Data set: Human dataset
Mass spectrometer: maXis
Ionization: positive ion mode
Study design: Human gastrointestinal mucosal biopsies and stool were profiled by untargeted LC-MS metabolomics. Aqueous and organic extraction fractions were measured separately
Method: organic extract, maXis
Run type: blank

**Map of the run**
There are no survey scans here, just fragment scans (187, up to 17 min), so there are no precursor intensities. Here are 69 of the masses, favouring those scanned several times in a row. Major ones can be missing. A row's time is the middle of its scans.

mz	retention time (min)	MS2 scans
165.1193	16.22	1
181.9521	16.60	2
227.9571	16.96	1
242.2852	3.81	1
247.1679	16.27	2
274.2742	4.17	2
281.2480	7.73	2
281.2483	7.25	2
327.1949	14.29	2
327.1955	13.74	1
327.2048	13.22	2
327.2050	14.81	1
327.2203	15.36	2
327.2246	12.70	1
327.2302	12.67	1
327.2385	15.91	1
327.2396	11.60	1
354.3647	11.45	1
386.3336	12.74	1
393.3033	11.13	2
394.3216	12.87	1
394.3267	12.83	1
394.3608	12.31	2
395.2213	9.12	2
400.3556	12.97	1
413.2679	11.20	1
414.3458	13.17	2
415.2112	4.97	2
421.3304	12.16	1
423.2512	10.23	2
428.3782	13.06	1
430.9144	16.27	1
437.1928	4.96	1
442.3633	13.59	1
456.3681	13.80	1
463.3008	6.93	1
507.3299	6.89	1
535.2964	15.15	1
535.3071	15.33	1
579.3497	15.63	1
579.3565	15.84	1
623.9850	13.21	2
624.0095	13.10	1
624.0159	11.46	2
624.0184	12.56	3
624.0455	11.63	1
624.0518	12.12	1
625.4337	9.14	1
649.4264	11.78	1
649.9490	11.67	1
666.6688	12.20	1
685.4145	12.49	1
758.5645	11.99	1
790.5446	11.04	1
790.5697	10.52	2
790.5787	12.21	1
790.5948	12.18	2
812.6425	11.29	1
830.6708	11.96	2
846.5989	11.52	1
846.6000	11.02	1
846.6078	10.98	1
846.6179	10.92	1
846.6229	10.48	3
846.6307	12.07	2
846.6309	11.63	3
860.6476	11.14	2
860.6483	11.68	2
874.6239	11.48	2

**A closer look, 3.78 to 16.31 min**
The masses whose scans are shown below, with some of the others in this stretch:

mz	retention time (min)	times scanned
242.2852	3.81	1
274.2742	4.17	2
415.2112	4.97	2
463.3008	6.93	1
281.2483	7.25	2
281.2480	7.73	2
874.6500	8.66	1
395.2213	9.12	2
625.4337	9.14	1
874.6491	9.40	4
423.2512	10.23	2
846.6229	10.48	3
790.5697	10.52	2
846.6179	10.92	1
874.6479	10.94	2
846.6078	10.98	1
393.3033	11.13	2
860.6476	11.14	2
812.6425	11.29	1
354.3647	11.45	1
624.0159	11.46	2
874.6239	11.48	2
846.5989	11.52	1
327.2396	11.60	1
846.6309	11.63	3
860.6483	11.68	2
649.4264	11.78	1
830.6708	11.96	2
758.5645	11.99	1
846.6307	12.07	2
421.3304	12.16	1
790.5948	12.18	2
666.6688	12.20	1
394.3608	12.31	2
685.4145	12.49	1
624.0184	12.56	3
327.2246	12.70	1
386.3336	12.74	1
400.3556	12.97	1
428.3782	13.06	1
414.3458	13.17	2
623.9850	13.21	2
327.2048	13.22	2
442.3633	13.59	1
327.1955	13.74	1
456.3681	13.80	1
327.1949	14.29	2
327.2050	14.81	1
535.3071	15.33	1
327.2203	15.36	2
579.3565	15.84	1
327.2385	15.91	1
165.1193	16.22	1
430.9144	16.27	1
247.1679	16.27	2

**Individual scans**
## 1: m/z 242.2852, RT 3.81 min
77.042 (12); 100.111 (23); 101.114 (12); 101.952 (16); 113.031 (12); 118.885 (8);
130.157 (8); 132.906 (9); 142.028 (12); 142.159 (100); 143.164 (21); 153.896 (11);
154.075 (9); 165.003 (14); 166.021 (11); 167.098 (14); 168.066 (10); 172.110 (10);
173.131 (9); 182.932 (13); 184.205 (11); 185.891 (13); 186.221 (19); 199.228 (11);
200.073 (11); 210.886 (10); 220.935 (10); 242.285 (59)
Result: Tentatively Tetrabutylammonium, CCCC[N+](CCCC)(CCCC)CCCC (C16H36N, [M]+).

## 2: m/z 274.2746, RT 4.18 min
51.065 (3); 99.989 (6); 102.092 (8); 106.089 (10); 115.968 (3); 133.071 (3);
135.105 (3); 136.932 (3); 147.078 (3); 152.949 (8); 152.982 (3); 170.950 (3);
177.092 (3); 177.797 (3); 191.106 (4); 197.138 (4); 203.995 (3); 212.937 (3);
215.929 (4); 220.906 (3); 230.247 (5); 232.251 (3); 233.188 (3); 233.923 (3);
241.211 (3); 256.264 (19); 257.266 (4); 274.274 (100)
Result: Tentative composition C16H36NO2+.

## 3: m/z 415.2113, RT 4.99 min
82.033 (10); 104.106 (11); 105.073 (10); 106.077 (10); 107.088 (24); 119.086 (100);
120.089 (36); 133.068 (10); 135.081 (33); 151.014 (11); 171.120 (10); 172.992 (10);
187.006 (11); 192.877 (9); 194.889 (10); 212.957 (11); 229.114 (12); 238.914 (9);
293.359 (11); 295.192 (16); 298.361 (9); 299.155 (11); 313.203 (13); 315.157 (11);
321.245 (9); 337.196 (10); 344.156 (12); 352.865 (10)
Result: Likely formula C24H30O6 ([M+H]+, ion C24H31O6+).

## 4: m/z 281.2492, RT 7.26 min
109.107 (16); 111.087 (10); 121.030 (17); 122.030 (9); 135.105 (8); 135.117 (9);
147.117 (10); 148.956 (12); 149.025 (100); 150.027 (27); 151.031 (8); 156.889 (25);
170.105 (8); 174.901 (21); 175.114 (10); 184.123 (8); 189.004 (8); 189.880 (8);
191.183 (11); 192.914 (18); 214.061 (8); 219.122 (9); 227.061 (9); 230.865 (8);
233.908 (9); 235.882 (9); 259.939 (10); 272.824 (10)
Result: Tentative composition C18H33O2+. A better scan would help confirm this. Some main peaks are unassigned, so the spectrum may be mixed.

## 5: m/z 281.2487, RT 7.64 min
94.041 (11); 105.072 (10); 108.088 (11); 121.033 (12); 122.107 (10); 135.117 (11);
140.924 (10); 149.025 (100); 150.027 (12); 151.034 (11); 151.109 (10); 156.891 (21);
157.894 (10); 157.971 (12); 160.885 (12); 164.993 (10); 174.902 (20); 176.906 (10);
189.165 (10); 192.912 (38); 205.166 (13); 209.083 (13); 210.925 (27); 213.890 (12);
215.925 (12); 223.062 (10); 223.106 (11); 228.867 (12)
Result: By mass alone: 135.117 C10H15+.

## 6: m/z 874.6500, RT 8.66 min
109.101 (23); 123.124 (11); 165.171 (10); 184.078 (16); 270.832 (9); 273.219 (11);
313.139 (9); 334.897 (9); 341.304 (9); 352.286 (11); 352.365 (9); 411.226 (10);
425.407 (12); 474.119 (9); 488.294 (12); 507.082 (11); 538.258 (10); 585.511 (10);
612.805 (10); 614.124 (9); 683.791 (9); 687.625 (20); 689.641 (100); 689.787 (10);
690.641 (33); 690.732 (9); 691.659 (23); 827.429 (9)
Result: PS 42:1, C48H92NO10P, [M+H]+; phosphatidylserine by its class-specific fragments.
Annotated peaks: 109.101 C8H13+; 273.219 C19H29O+; 313.139 C12H26O7P+; 341.304 C21H41O3+; 352.286 C21H38NO3+; 488.294 C21H47NO9P+; 687.625 C45H83O4+; 689.641 C45H85O4+; 690.641 C44H84NO4+; 691.659 C45H87O4+

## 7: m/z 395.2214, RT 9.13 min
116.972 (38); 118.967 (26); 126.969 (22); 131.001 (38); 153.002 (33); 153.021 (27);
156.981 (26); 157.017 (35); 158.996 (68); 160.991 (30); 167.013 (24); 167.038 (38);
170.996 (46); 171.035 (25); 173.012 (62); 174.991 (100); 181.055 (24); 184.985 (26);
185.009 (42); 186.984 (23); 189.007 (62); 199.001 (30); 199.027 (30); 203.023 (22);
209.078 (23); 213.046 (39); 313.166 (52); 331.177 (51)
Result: Likely metal adduct ion. A better scan would help confirm this.

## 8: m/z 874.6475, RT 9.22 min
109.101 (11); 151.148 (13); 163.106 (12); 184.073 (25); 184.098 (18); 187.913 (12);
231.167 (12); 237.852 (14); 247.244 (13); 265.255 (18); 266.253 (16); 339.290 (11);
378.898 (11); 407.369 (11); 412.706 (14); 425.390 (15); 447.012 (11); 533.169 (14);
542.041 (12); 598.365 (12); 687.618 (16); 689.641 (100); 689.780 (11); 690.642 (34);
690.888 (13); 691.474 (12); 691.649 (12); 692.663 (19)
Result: [M+H]+ of PS 42:1, C48H92NO10P (rule-based lipid annotation). Sum composition; the individual chains are not resolved.
Annotated peaks: 109.101 C8H13+; 151.148 C11H19+; 339.290 C21H39O3+; 407.369 C30H47+; 598.365 C28H57NO10P+; 689.641 C45H85O4+

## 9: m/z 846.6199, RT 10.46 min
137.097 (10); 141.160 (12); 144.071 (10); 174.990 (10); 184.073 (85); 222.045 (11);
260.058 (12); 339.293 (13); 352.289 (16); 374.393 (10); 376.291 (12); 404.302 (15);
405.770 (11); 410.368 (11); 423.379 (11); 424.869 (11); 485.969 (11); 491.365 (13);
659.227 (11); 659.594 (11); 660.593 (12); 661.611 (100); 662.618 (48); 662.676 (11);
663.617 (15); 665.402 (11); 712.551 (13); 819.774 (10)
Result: phosphatidylserine; PS 40:1; C46H88NO10P; [M+H]+. Only the total of carbons and double bonds is known.
Annotated peaks: 404.302 C21H42NO6+; 423.379 C27H51O3+; 659.594 C43H79O4+; 660.593 C42H78NO4+; 661.611 C43H81O4+; 662.618 C39H85NO4P+

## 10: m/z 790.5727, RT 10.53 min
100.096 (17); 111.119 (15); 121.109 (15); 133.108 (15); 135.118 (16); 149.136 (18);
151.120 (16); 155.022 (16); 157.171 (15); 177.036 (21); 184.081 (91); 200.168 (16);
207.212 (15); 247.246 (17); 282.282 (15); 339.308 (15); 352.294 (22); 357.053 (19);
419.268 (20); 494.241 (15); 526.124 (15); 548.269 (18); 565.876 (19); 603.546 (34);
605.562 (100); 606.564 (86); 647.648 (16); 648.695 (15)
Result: Tentative composition C46H81NO7P+. A better scan would help confirm this.

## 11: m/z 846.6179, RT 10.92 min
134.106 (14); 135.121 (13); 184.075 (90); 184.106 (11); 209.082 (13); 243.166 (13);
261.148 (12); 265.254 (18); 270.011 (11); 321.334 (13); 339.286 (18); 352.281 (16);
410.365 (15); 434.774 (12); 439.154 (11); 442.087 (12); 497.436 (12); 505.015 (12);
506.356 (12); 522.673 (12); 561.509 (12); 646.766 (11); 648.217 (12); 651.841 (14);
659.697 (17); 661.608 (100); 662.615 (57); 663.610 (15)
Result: Level 3: PS 40:1 | C46H88NO10P | [M+H]+.
Annotated peaks: 209.082 C11H13O4+; 261.148 C16H21O3+; 339.286 C21H39O3+; 352.281 C21H38NO3+; 506.356 C26H53NO6P+; 662.615 C39H85NO4P+

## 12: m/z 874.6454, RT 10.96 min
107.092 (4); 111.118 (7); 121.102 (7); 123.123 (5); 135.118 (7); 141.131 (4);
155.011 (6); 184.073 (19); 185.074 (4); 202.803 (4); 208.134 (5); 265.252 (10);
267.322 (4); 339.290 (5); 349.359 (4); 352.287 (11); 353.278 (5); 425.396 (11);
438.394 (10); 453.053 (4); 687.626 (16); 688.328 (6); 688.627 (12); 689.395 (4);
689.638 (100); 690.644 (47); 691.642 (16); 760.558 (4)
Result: Likely formula C48H92NO10P ([M+H]+, ion C48H93NO10P+). Likely class: Glycerophospholipids.
Annotated peaks: 111.118 C8H15+; 121.102 C9H13+; 135.118 C10H15+; 155.011 C3H8O5P+; 184.073 C5H15NO4P+; 208.134 C12H18NO2+; 265.252 C18H33O+; 339.290 C21H39O3+; 353.278 C18H42O4P+; 425.396 C27H53O3+; 438.394 C27H52NO3+; 687.626 C45H83O4+; 760.558 C45H79NO6P+

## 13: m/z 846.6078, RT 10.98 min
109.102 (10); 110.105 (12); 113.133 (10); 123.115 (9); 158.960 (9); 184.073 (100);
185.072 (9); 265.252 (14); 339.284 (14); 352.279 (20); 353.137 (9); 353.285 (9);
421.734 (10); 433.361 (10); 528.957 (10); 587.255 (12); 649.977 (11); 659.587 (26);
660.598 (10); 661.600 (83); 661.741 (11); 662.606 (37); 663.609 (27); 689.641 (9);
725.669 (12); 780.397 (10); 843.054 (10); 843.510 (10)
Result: By mass alone: 113.133 C8H17+, 109.102 C8H13+.

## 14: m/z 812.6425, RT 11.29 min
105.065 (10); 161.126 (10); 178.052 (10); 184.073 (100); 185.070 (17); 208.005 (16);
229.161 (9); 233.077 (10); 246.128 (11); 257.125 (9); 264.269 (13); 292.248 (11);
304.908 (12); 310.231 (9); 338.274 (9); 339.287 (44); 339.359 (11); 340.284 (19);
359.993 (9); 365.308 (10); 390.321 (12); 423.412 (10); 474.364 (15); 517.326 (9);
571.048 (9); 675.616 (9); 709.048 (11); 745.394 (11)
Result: By mass alone: 105.065 C3H9N2O2+.

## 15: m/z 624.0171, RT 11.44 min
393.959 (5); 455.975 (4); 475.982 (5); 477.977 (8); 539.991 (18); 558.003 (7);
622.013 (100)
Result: Likely inorganic or metal-containing ion.

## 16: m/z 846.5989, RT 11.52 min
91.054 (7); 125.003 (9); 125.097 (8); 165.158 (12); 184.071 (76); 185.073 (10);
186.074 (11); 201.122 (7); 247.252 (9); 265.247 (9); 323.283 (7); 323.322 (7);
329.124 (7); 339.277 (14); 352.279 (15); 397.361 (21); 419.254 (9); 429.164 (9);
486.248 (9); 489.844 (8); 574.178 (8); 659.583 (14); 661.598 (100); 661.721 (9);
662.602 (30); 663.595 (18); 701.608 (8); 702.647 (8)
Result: Tentative composition C49H85NO8P+.

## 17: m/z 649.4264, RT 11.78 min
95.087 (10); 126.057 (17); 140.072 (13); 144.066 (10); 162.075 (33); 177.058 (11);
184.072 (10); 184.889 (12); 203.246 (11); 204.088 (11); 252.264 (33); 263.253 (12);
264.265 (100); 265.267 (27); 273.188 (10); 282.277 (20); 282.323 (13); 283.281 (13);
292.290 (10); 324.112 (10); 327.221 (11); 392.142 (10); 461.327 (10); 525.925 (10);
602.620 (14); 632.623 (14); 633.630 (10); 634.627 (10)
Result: By mass alone: 144.066 C6H10NO3+.

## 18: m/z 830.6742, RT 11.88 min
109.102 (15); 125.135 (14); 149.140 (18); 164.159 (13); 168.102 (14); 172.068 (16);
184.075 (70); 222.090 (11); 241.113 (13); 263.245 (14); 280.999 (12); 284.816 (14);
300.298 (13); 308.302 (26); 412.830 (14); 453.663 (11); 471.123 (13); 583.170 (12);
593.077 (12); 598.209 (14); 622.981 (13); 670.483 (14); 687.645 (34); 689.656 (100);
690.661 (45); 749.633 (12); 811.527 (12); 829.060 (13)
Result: Losses from the precursor: C2H8NO4P to 689.656. By mass alone: 149.140 C5H17N4O+, 109.102 C8H13+.

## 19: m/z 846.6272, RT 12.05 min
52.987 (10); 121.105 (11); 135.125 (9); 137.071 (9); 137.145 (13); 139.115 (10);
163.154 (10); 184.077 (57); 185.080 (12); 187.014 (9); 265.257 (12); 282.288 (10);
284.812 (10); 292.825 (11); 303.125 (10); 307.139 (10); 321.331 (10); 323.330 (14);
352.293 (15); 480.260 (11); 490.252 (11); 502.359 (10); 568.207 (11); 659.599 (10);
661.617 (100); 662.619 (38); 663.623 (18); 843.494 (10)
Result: The ion is C46H89NO10P+. A better scan would help confirm this.

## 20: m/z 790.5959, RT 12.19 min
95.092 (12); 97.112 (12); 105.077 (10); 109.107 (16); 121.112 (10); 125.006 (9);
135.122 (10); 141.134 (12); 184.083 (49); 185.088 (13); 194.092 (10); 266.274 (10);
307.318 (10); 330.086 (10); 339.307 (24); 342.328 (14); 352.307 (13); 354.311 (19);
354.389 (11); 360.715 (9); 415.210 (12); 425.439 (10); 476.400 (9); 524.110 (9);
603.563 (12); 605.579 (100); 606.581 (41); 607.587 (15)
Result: A weak lead: PS O-37:1, C43H84NO9P, [M+H]+. A better scan would help confirm this.
Annotated peaks: 194.092 C7H17NO3P+

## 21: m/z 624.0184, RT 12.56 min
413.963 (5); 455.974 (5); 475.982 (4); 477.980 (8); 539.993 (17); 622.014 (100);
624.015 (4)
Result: Likely inorganic or metal-containing ion.

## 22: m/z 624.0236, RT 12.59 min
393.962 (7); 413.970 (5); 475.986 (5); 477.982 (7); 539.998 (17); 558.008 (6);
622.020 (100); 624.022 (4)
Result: Likely inorganic or metal-containing ion.

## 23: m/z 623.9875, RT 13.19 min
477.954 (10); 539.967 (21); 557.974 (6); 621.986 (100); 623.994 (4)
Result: Likely inorganic or metal-containing ion.

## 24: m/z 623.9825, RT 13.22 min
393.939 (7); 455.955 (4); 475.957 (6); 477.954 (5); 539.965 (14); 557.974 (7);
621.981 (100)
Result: Likely inorganic or metal-containing ion.

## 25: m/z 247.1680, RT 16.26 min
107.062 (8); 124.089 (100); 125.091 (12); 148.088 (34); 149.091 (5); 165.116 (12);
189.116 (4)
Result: Tentative composition C16H23O2+. A better scan would help confirm this.

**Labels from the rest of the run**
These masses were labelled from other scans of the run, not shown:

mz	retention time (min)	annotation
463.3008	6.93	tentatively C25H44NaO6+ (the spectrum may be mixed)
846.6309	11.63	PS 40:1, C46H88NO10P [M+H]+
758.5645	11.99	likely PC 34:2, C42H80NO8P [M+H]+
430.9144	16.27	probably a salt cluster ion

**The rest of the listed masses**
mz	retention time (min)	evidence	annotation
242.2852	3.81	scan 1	tentatively Tetrabutylammonium, C16H36N [M]+, usually a lab contaminant
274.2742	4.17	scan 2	tentatively C16H36NO2+
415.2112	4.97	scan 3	probably C24H30O6 [M+H]+
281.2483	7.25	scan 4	tentatively C18H33O2+ (the spectrum may be mixed)
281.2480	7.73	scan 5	not assigned
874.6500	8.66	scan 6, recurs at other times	PS 42:1, C48H92NO10P [M+H]+ (perhaps background, or a peak's tail)
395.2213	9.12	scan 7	probably a metal adduct ion
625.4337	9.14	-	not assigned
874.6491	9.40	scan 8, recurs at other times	PS 42:1, C48H92NO10P [M+H]+ (perhaps background, or a peak's tail)
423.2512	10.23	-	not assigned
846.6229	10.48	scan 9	PS 40:1, C46H88NO10P [M+H]+
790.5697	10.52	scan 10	tentatively C46H81NO7P+
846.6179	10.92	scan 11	PS 40:1, C46H88NO10P [M+H]+
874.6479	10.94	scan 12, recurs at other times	probably C48H92NO10P [M+H]+ (perhaps background, or a peak's tail)
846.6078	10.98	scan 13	not assigned
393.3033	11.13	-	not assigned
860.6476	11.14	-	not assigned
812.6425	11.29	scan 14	not assigned
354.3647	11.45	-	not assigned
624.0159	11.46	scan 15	probably an inorganic or metal-containing ion
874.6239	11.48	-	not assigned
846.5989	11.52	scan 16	tentatively C49H85NO8P+
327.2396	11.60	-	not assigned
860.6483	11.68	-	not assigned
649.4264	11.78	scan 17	not assigned
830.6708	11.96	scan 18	not assigned
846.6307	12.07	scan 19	probably C46H89NO10P+
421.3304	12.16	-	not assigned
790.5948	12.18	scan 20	tentatively PS O-37:1, C43H84NO9P [M+H]+
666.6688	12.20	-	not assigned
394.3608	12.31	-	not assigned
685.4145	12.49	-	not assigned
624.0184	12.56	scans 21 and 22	probably an inorganic or metal-containing ion
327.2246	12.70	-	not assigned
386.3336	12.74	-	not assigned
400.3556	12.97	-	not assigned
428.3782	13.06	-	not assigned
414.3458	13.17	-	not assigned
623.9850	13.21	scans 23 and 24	probably an inorganic or metal-containing ion
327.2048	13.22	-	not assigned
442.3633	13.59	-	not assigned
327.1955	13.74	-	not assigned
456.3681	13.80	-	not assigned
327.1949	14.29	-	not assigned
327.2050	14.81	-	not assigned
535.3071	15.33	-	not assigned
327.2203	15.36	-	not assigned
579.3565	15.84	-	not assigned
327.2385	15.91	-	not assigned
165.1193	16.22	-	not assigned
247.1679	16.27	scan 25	tentatively C16H23O2+